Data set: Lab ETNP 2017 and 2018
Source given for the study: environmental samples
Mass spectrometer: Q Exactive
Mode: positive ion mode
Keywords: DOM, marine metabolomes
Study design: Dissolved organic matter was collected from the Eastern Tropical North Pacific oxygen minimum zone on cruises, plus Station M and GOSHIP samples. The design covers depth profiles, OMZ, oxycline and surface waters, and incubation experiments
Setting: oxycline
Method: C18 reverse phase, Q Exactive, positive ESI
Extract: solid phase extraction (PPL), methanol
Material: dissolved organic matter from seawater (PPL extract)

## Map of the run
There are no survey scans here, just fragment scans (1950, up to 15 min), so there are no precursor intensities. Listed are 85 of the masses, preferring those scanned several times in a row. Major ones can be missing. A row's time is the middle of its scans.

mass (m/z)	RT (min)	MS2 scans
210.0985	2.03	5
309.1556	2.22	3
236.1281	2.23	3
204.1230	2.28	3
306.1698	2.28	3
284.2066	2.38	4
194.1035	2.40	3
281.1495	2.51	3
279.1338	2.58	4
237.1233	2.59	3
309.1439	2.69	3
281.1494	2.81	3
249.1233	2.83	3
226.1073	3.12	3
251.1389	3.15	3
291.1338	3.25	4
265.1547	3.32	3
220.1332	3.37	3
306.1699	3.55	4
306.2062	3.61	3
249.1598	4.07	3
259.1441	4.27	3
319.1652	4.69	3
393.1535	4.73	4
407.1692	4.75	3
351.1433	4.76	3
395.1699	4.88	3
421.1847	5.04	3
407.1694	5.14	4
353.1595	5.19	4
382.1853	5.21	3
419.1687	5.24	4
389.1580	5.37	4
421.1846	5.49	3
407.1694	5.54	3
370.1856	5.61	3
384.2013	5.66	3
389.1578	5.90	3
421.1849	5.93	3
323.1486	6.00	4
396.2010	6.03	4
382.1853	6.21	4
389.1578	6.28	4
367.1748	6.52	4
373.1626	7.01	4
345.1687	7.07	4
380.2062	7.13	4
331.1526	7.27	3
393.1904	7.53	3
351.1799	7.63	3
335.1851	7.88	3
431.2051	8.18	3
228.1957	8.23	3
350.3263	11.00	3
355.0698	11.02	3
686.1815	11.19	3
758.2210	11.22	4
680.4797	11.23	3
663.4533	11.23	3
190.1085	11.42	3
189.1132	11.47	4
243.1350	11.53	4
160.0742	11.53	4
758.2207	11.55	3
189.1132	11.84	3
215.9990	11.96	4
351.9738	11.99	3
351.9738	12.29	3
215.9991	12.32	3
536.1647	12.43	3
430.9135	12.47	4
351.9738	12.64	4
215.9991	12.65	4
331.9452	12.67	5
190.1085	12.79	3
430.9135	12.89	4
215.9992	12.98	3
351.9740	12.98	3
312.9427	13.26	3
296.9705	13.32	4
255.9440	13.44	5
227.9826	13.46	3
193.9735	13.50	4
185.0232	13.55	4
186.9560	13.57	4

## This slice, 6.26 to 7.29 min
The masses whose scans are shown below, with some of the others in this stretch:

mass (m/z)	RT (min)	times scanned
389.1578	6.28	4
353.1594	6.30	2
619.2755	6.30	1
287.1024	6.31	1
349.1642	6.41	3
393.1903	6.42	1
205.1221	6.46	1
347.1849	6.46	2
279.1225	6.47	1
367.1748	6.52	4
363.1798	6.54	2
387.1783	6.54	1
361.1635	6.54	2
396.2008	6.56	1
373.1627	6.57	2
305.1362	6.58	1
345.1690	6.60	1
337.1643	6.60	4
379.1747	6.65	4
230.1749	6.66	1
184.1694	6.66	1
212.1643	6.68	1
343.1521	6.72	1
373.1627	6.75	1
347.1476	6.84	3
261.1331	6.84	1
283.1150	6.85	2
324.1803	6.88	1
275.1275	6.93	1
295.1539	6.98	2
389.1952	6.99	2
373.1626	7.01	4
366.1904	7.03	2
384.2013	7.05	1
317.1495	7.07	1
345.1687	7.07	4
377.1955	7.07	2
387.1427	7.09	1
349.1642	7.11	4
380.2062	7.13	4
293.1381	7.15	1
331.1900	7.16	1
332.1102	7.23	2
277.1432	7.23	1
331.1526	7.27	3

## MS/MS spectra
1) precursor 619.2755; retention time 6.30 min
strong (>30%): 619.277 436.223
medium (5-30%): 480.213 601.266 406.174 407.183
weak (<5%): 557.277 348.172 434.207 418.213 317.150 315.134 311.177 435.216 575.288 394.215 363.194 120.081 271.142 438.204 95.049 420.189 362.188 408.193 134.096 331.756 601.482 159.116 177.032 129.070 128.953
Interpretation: C33H39N4O8+; most likely C33H38N4O8 as [M+H]+. No structure assigned. (p = 0.93). Likely class: Tetrapyrroles and derivatives.
Peak assignments: 315.134 C17H19N2O4+; 317.150 C17H21N2O4+; 406.174 C20H26N2O7+•; 418.213 C25H28N3O3+; 434.207 C25H28N3O4+; 436.223 C25H30N3O4+; 480.213 C26H30N3O6+; 557.277 C32H37N4O5+ loss of CH2O3; 601.266 C33H37N4O7+ loss of H2O; 619.277 C33H39N4O8+ (precursor)

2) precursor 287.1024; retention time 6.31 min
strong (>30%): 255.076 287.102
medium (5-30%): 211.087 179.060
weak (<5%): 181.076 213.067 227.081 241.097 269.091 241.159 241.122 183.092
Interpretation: C15H15N2O4+; most likely C15H14N2O4 as [M+H]+. No structure assigned. (p = 0.91). Likely class: Harmala alkaloids.
Possible structures for C15H14N2O4 [M+H]+ (probability): COC(OC)c1nc(C(=O)O)cc2c1[nH]c1ccccc12 (in silico) (19%); none of these (81%)
Peak assignments: 179.060 C12H7N2+; 181.076 C12H9N2+; 211.087 C13H11N2O+ loss of C2H4O3; 255.076 C14H11N2O3+ loss of CH4O; 287.102 C15H15N2O4+ (precursor)

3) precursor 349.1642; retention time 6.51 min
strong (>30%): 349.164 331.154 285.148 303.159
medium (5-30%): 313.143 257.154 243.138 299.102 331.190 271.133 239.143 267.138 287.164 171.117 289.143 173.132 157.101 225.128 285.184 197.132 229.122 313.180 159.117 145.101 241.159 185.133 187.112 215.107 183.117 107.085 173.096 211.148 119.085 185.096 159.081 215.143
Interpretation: The ion is C19H25O6+. (p = 1.00).
Peak assignments: 107.085 C8H11+; 119.085 C9H11+; 145.101 C11H13+; 157.101 C12H13+; 159.081 C11H11O+; 159.117 C12H15+; 171.117 C13H15+; 173.096 C12H13O+; 173.132 C13H17+; 183.117 C14H15+; 185.096 C13H13O+; 185.133 C14H17+; 187.112 C13H15O+; 197.132 C15H17+; 211.148 C16H19+; 215.107 C14H15O2+; 215.143 C15H19O+; 225.128 C16H17O+; 229.122 C15H17O2+; 239.143 C17H19O+; 241.159 C17H21O+; 243.138 C16H19O2+; 257.154 C17H21O2+ loss of C2H4O4; 267.138 C18H19O2+; 271.133 C17H19O3+ loss of C2H6O3; 285.148 C18H21O3+ loss of CH2O2 + H2O; 287.164 C18H23O3+ loss of CH2O3; 289.143 C17H21O4+ loss of C2H4O2; 303.159 C18H23O4+ loss of CH2O2; 313.143 C19H21O4+ loss of 2 H2O; 331.154 C19H23O5+ loss of H2O; 349.164 C19H25O6+ (precursor)

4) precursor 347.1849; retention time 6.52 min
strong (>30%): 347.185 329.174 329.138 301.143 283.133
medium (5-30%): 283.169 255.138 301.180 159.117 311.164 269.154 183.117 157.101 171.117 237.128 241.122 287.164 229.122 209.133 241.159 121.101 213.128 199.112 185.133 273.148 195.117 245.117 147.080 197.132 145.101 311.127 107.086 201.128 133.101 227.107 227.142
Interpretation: The ion is C20H27O5+. (p = 1.00).
Peak assignments: 107.086 C8H11+; 121.101 C9H13+; 133.101 C10H13+; 145.101 C11H13+; 147.080 C10H11O+; 157.101 C12H13+; 159.117 C12H15+; 171.117 C13H15+; 183.117 C14H15+; 185.133 C14H17+; 195.117 C15H15+; 197.132 C15H17+; 199.112 C14H15O+; 201.128 C14H17O+; 209.133 C16H17+; 213.128 C15H17O+; 227.107 C15H15O2+; 227.142 C16H19O+; 229.122 C15H17O2+; 237.128 C17H17O+; 241.122 C16H17O2+; 241.159 C17H21O+; 245.117 C15H17O3+; 255.138 C17H19O2+ loss of C3H8O3; 269.154 C18H21O2+ loss of C2H6O3; 273.148 C17H21O3+ loss of C3H6O2; 283.133 C18H19O3+; 283.169 C19H23O2+ loss of CH2O2 + H2O; 287.164 C18H23O3+ loss of C2H4O2; 301.143 C18H21O4+ loss of C2H6O; 301.180 C19H25O3+ loss of CH2O2; 311.164 C20H23O3+ loss of 2 H2O; 329.174 C20H25O4+ loss of H2O; 347.185 C20H27O5+ (precursor)

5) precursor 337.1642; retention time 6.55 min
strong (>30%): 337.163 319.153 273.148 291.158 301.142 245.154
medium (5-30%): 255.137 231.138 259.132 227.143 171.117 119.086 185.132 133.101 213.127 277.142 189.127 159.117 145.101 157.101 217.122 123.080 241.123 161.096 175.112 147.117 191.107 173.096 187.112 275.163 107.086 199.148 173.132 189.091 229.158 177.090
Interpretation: The ion is C18H25O6+. (p = 1.00).
Peak assignments: 107.086 C8H11+; 119.086 C9H11+; 123.080 C8H11O+; 133.101 C10H13+; 145.101 C11H13+; 147.117 C11H15+; 157.101 C12H13+; 159.117 C12H15+; 161.096 C11H13O+; 171.117 C13H15+; 173.096 C12H13O+; 173.132 C13H17+; 175.112 C12H15O+; 177.090 C11H13O2+; 185.132 C14H17+; 187.112 C13H15O+; 189.091 C12H13O2+; 189.127 C13H17O+; 191.107 C12H15O2+; 199.148 C15H19+; 213.127 C15H17O+; 217.122 C14H17O2+; 227.143 C16H19O+; 229.158 C16H21O+; 231.138 C15H19O2+; 241.123 C16H17O2+; 245.154 C16H21O2+ loss of C2H4O4; 255.137 C17H19O2+; 259.132 C16H19O3+ loss of C2H6O3; 273.148 C17H21O3+ loss of CH2O2 + H2O; 291.158 C17H23O4+ loss of CH2O2; 301.142 C18H21O4+ loss of 2 H2O; 319.153 C18H23O5+ loss of H2O; 337.163 C18H25O6+ (precursor)

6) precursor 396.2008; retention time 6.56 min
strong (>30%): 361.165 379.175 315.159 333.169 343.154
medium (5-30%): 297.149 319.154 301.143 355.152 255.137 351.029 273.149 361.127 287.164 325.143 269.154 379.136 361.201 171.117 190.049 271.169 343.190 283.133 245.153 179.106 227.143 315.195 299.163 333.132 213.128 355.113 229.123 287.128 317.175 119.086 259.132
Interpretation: The ion is C20H30NO7+. (p = 1.00).
Peak assignments: 119.086 C9H11+; 171.117 C13H15+; 179.106 C11H15O2+; 190.049 C10H8NO3+; 213.128 C15H17O+; 227.143 C16H19O+; 229.123 C15H17O2+; 245.153 C16H21O2+; 255.137 C17H19O2+; 259.132 C16H19O3+; 269.154 C18H21O2+; 271.169 C18H23O2+; 273.149 C17H21O3+; 283.133 C18H19O3+; 287.128 C17H19O4+; 287.164 C18H23O3+; 297.149 C19H21O3+; 299.163 C19H23O3+; 301.143 C18H21O4+; 315.159 C19H23O4+; 317.175 C19H25O4+ loss of CH5NO3; 319.154 C18H23O5+ loss of C2H7NO2; 325.143 C20H21O4+; 333.132 C18H21O6+; 333.169 C19H25O5+ loss of CH5NO2; 343.154 C20H23O5+ loss of 2 H2O + NH3; 361.165 C20H25O6+ loss of H2O + NH3; 379.175 C20H27O7+ loss of NH3

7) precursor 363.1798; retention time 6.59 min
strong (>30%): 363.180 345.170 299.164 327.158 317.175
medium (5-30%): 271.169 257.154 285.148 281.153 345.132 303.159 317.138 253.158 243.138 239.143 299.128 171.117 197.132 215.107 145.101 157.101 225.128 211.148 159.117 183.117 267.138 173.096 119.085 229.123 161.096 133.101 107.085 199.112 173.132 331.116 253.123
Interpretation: C20H27O6+; most likely C20H26O6 as [M+H]+. No structure assigned. (p = 0.93).
Peak assignments: 107.085 C8H11+; 119.085 C9H11+; 133.101 C10H13+; 145.101 C11H13+; 157.101 C12H13+; 159.117 C12H15+; 161.096 C11H13O+; 171.117 C13H15+; 173.096 C12H13O+; 173.132 C13H17+; 183.117 C14H15+; 197.132 C15H17+; 199.112 C14H15O+; 211.148 C16H19+; 215.107 C14H15O2+; 225.128 C16H17O+; 229.123 C15H17O2+; 239.143 C17H19O+; 243.138 C16H19O2+; 253.123 C17H17O2+; 253.158 C18H21O+; 257.154 C17H21O2+; 267.138 C18H19O2+; 271.169 C18H23O2+ loss of C2H4O4; 281.153 C19H21O2+; 285.148 C18H21O3+ loss of C2H6O3; 299.128 C18H19O4+; 299.164 C19H23O3+ loss of CH2O2 + H2O; 303.159 C18H23O4+ loss of C2H4O2; 317.138 C18H21O5+ loss of C2H6O; 317.175 C19H25O4+ loss of CH2O2; 327.158 C20H23O4+ loss of 2 H2O; 345.170 C20H25O5+ loss of H2O; 363.180 C20H27O6+ (precursor)

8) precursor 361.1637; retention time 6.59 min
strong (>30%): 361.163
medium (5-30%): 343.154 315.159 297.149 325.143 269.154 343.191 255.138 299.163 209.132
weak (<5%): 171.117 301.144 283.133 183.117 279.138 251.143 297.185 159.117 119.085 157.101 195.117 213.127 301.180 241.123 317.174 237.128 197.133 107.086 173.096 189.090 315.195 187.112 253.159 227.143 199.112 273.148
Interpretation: The ion is C20H25O6+. (p = 1.00).
Peak assignments: 107.086 C8H11+; 119.085 C9H11+; 157.101 C12H13+; 159.117 C12H15+; 171.117 C13H15+; 173.096 C12H13O+; 183.117 C14H15+; 187.112 C13H15O+; 189.090 C12H13O2+; 195.117 C15H15+; 197.133 C15H17+; 199.112 C14H15O+; 209.132 C16H17+; 213.127 C15H17O+; 227.143 C16H19O+; 237.128 C17H17O+; 241.123 C16H17O2+; 251.143 C18H19O+; 253.159 C18H21O+; 255.138 C17H19O2+; 269.154 C18H21O2+ loss of C2H4O4; 273.148 C17H21O3+ loss of C3H4O3; 279.138 C19H19O2+; 283.133 C18H19O3+ loss of C2H6O3; 297.149 C19H21O3+ loss of CH2O2 + H2O; 301.144 C18H21O4+ loss of C2H4O2; 315.159 C19H23O4+ loss of CH2O2; 317.174 C19H25O4+ loss of CO2; 325.143 C20H21O4+ loss of 2 H2O; 343.154 C20H23O5+ loss of H2O; 361.163 C20H25O6+ (precursor)

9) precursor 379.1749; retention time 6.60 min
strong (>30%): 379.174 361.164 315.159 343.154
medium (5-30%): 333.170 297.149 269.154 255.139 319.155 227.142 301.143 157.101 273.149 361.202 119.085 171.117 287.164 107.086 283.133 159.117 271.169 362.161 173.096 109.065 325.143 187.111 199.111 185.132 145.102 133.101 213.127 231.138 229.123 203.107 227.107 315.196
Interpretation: The ion is C20H27O7+. (p = 1.00).
Peak assignments: 107.086 C8H11+; 109.065 C7H9O+; 119.085 C9H11+; 133.101 C10H13+; 145.102 C11H13+; 157.101 C12H13+; 159.117 C12H15+; 171.117 C13H15+; 173.096 C12H13O+; 185.132 C14H17+; 187.111 C13H15O+; 199.111 C14H15O+; 203.107 C13H15O2+; 213.127 C15H17O+; 227.107 C15H15O2+; 227.142 C16H19O+; 229.123 C15H17O2+; 231.138 C15H19O2+; 255.139 C17H19O2+; 269.154 C18H21O2+; 271.169 C18H23O2+; 273.149 C17H21O3+; 283.133 C18H19O3+; 287.164 C18H23O3+ loss of C2H4O4; 297.149 C19H21O3+; 301.143 C18H21O4+ loss of C2H6O3; 315.159 C19H23O4+ loss of CH2O2 + H2O; 319.155 C18H23O5+ loss of C2H4O2; 325.143 C20H21O4+ loss of 3 H2O; 333.170 C19H25O5+ loss of CH2O2; 343.154 C20H23O5+ loss of 2 H2O; 361.164 C20H25O6+ loss of H2O; 379.174 C20H27O7+ (precursor)

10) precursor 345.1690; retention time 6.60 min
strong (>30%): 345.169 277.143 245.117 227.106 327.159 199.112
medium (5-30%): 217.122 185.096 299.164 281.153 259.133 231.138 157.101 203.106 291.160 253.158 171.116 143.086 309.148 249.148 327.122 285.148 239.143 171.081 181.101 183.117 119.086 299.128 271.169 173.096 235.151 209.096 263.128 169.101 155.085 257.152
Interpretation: The ion is C20H25O5+. (p = 1.00).
Peak assignments: 119.086 C9H11+; 143.086 C11H11+; 155.085 C12H11+; 157.101 C12H13+; 169.101 C13H13+; 171.081 C12H11O+; 171.116 C13H15+; 173.096 C12H13O+; 181.101 C14H13+; 183.117 C14H15+; 185.096 C13H13O+; 199.112 C14H15O+; 203.106 C13H15O2+; 209.096 C15H13O+; 217.122 C14H17O2+; 227.106 C15H15O2+; 231.138 C15H19O2+; 239.143 C17H19O+; 245.117 C15H17O3+; 249.148 C15H21O3+ loss of C5H4O2; 253.158 C18H21O+ loss of C2H4O4; 259.133 C16H19O3+ loss of C4H6O2; 263.128 C15H19O4+ loss of C5H6O; 271.169 C18H23O2+ loss of C2H2O3; 277.143 C16H21O4+ loss of C4H4O; 281.153 C19H21O2+ loss of CH2O2 + H2O; 285.148 C18H21O3+ loss of C2H4O2; 299.128 C18H19O4+ loss of C2H6O; 299.164 C19H23O3+ loss of CH2O2; 309.148 C20H21O3+ loss of 2 H2O; 327.159 C20H23O4+ loss of H2O; 345.169 C20H25O5+ (precursor)

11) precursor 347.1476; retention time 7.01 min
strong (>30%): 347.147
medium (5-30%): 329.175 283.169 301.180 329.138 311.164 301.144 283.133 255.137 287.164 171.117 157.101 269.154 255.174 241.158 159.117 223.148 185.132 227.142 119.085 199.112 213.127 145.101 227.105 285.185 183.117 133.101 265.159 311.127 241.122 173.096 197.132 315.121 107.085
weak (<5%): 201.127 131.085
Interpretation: Mass differences fit H2O to 329.138, 2 H2O to 311.127, CH2O2 to 301.144, C6H8O6 to 171.117. By mass alone: 171.117 C13H15+, 159.117 C12H15+, 157.101 C12H13+, 145.101 C11H13+, 133.101 C10H13+, 131.085 C10H11+, 119.085 C9H11+, 107.085 C8H11+. No formula scored well. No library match.

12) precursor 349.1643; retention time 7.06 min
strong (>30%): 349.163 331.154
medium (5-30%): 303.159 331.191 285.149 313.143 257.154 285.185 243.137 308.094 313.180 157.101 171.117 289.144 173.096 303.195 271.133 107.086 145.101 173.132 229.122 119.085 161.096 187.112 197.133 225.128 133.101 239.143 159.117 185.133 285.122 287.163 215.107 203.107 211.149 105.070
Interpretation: C19H25O6+; most likely C19H24O6 as [M+H]+. No structure assigned. (p = 0.86).
Peak assignments: 105.070 C8H9+; 107.086 C8H11+; 119.085 C9H11+; 133.101 C10H13+; 145.101 C11H13+; 157.101 C12H13+; 159.117 C12H15+; 161.096 C11H13O+; 171.117 C13H15+; 173.096 C12H13O+; 173.132 C13H17+; 185.133 C14H17+; 187.112 C13H15O+; 197.133 C15H17+; 203.107 C13H15O2+; 211.149 C16H19+; 215.107 C14H15O2+; 225.128 C16H17O+; 229.122 C15H17O2+; 239.143 C17H19O+; 243.137 C16H19O2+; 257.154 C17H21O2+ loss of C2H4O4; 271.133 C17H19O3+ loss of C2H6O3; 285.149 C18H21O3+ loss of CH2O2 + H2O; 287.163 C18H23O3+ loss of CH2O3; 289.144 C17H21O4+ loss of C2H4O2; 303.159 C18H23O4+ loss of CH2O2; 313.143 C19H21O4+ loss of 2 H2O; 331.154 C19H23O5+ loss of H2O; 349.163 C19H25O6+ (precursor)

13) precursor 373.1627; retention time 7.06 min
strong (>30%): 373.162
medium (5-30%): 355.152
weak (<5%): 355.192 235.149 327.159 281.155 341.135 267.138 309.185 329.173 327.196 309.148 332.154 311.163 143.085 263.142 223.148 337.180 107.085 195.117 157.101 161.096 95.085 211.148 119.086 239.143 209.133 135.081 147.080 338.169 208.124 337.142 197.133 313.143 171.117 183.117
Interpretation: Mass differences fit H2O to 355.152, 2 H2O to 337.142, CO2 to 329.173, CH2O2 + H2O to 309.148. By mass alone: 171.117 C13H15+, 157.101 C12H13+, 143.085 C11H11+, 135.081 C9H11O+, 119.086 C9H11+, 107.085 C8H11+, 95.085 C7H11+. No formula scored well. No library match.

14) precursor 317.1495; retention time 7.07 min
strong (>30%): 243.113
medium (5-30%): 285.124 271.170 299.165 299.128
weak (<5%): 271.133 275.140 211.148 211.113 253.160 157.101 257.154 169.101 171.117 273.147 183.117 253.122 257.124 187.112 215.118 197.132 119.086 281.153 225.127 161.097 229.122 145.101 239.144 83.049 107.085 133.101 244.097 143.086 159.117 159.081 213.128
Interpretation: C17H21N2O4+; most likely C17H20N2O4 as [M+H]+. No structure assigned. (p = 0.78).
Peak assignments: 243.113 C14H15N2O2+ loss of C3H6O2; 285.124 C16H17N2O3+ loss of CH4O

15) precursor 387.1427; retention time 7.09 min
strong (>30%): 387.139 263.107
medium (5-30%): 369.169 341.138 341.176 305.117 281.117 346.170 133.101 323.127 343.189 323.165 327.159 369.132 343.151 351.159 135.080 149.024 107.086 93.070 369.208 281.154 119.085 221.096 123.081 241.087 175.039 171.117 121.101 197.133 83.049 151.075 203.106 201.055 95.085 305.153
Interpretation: Best ion formula, uncertain: C19H24NaO7+. Another ion of the same compound would help confirm this. (p = 0.55).
Peak assignments: 83.049 C5H7O+; 93.070 C7H9+; 95.085 C7H11+; 107.086 C8H11+; 119.085 C9H11+; 121.101 C9H13+; 123.081 C8H11O+; 133.101 C10H13+; 135.080 C9H11O+; 149.024 C8H5O3+; 151.075 C9H11O2+; 171.117 C13H15+; 175.039 C10H7O3+; 197.133 C15H17+; 201.055 C12H9O3+; 203.106 C13H15O2+; 221.096 C16H13O+; 241.087 C15H13O3+; 263.107 C18H15O2+; 281.117 C18H17O3+; 343.151 C18H24NaO5+ loss of CO2; 369.132 C19H22NaO6+ loss of H2O; 387.139 C19H24NaO7+ (precursor)

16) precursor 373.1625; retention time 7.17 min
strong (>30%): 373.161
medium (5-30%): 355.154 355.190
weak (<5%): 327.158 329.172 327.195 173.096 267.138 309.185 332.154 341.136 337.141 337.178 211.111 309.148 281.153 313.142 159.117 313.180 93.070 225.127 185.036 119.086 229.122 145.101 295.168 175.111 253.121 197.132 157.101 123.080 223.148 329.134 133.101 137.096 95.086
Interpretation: Mass differences fit CH4O to 341.136, 2 H2O to 337.141, CO2 to 329.172, CH2O2 to 327.158. By mass alone: 159.117 C12H15+, 157.101 C12H13+, 145.101 C11H13+, 137.096 C9H13O+, 133.101 C10H13+, 123.080 C8H11O+, 119.086 C9H11+, 95.086 C7H11+, 93.070 C7H9+. No formula scored well. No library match.

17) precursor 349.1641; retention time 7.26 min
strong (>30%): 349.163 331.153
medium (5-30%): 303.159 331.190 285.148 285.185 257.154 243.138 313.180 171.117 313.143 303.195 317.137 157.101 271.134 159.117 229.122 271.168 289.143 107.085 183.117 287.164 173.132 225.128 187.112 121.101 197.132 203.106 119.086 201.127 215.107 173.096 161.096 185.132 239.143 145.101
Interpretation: C19H25O6+; most likely C19H24O6 as [M+H]+. No structure assigned. (p = 0.88).
Peak assignments: 107.085 C8H11+; 119.086 C9H11+; 121.101 C9H13+; 145.101 C11H13+; 157.101 C12H13+; 159.117 C12H15+; 161.096 C11H13O+; 171.117 C13H15+; 173.096 C12H13O+; 173.132 C13H17+; 183.117 C14H15+; 185.132 C14H17+; 187.112 C13H15O+; 197.132 C15H17+; 201.127 C14H17O+; 203.106 C13H15O2+; 215.107 C14H15O2+; 225.128 C16H17O+; 229.122 C15H17O2+; 239.143 C17H19O+; 243.138 C16H19O2+; 257.154 C17H21O2+ loss of C2H4O4; 271.134 C17H19O3+ loss of C2H6O3; 285.148 C18H21O3+ loss of CH2O2 + H2O; 287.164 C18H23O3+ loss of CH2O3; 289.143 C17H21O4+ loss of C2H4O2; 303.159 C18H23O4+ loss of CH2O2; 313.143 C19H21O4+ loss of 2 H2O; 317.137 C18H21O5+ loss of CH4O; 331.153 C19H23O5+ loss of H2O; 349.163 C19H25O6+ (precursor)

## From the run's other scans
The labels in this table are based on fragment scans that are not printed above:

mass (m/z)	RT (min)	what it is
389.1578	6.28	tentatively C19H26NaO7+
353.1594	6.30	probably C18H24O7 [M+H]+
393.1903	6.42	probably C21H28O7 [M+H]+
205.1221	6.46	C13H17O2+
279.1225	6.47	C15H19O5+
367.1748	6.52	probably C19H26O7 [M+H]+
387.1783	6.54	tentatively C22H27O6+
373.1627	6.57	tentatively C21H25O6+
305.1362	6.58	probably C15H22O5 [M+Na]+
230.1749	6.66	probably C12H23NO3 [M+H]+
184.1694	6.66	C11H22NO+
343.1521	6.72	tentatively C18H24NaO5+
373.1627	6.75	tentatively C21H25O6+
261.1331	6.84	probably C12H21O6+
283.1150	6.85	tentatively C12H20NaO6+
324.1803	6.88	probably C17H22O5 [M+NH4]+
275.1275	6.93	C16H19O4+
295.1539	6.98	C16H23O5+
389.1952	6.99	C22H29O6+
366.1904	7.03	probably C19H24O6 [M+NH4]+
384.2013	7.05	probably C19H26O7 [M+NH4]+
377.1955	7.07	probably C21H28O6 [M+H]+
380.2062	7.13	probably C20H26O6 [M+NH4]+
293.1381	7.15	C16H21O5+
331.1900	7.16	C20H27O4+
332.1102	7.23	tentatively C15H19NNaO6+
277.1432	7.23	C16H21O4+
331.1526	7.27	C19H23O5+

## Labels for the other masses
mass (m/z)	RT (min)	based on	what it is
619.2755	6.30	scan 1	probably C33H38N4O8 [M+H]+
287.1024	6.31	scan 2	probably C15H14N2O4 [M+H]+
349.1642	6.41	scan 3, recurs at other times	C19H25O6+ (perhaps background, or a peak's tail)
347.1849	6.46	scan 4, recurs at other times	C20H27O5+ (perhaps background, or a peak's tail)
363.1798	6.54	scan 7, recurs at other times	probably C20H26O6 [M+H]+ (perhaps background, or a peak's tail)
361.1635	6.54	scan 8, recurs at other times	C20H25O6+ (perhaps background, or a peak's tail)
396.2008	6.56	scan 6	C20H30NO7+
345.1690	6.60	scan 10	C20H25O5+
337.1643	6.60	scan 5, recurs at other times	C18H25O6+ (perhaps background, or a peak's tail)
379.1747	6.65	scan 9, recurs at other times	C20H27O7+ (perhaps background, or a peak's tail)
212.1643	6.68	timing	probably [M+H-H2O]+ of the molecule that gives 230.1749 (C12H23NO3)
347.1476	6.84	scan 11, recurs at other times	unassigned (perhaps background, or a peak's tail)
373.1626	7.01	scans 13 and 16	unassigned
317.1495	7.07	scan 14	probably C17H20N2O4 [M+H]+
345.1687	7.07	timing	probably [M+H-H2O]+ of the molecule that gives 380.2062 (C20H26O6)
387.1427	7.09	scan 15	tentatively C19H24NaO7+
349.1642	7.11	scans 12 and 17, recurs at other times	probably C19H24O6 [M+H]+ (perhaps background, or a peak's tail)

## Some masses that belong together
- At 6.66 min, 2 masses probably come from one molecule, C12H23NO3: 230.1749 [M+H]+ and 212.1643 [M+H-H2O]+.
- At 7.13 min, 2 masses probably come from one molecule, C20H26O6: 380.2062 [M+NH4]+ and 345.1687 [M+H-H2O]+.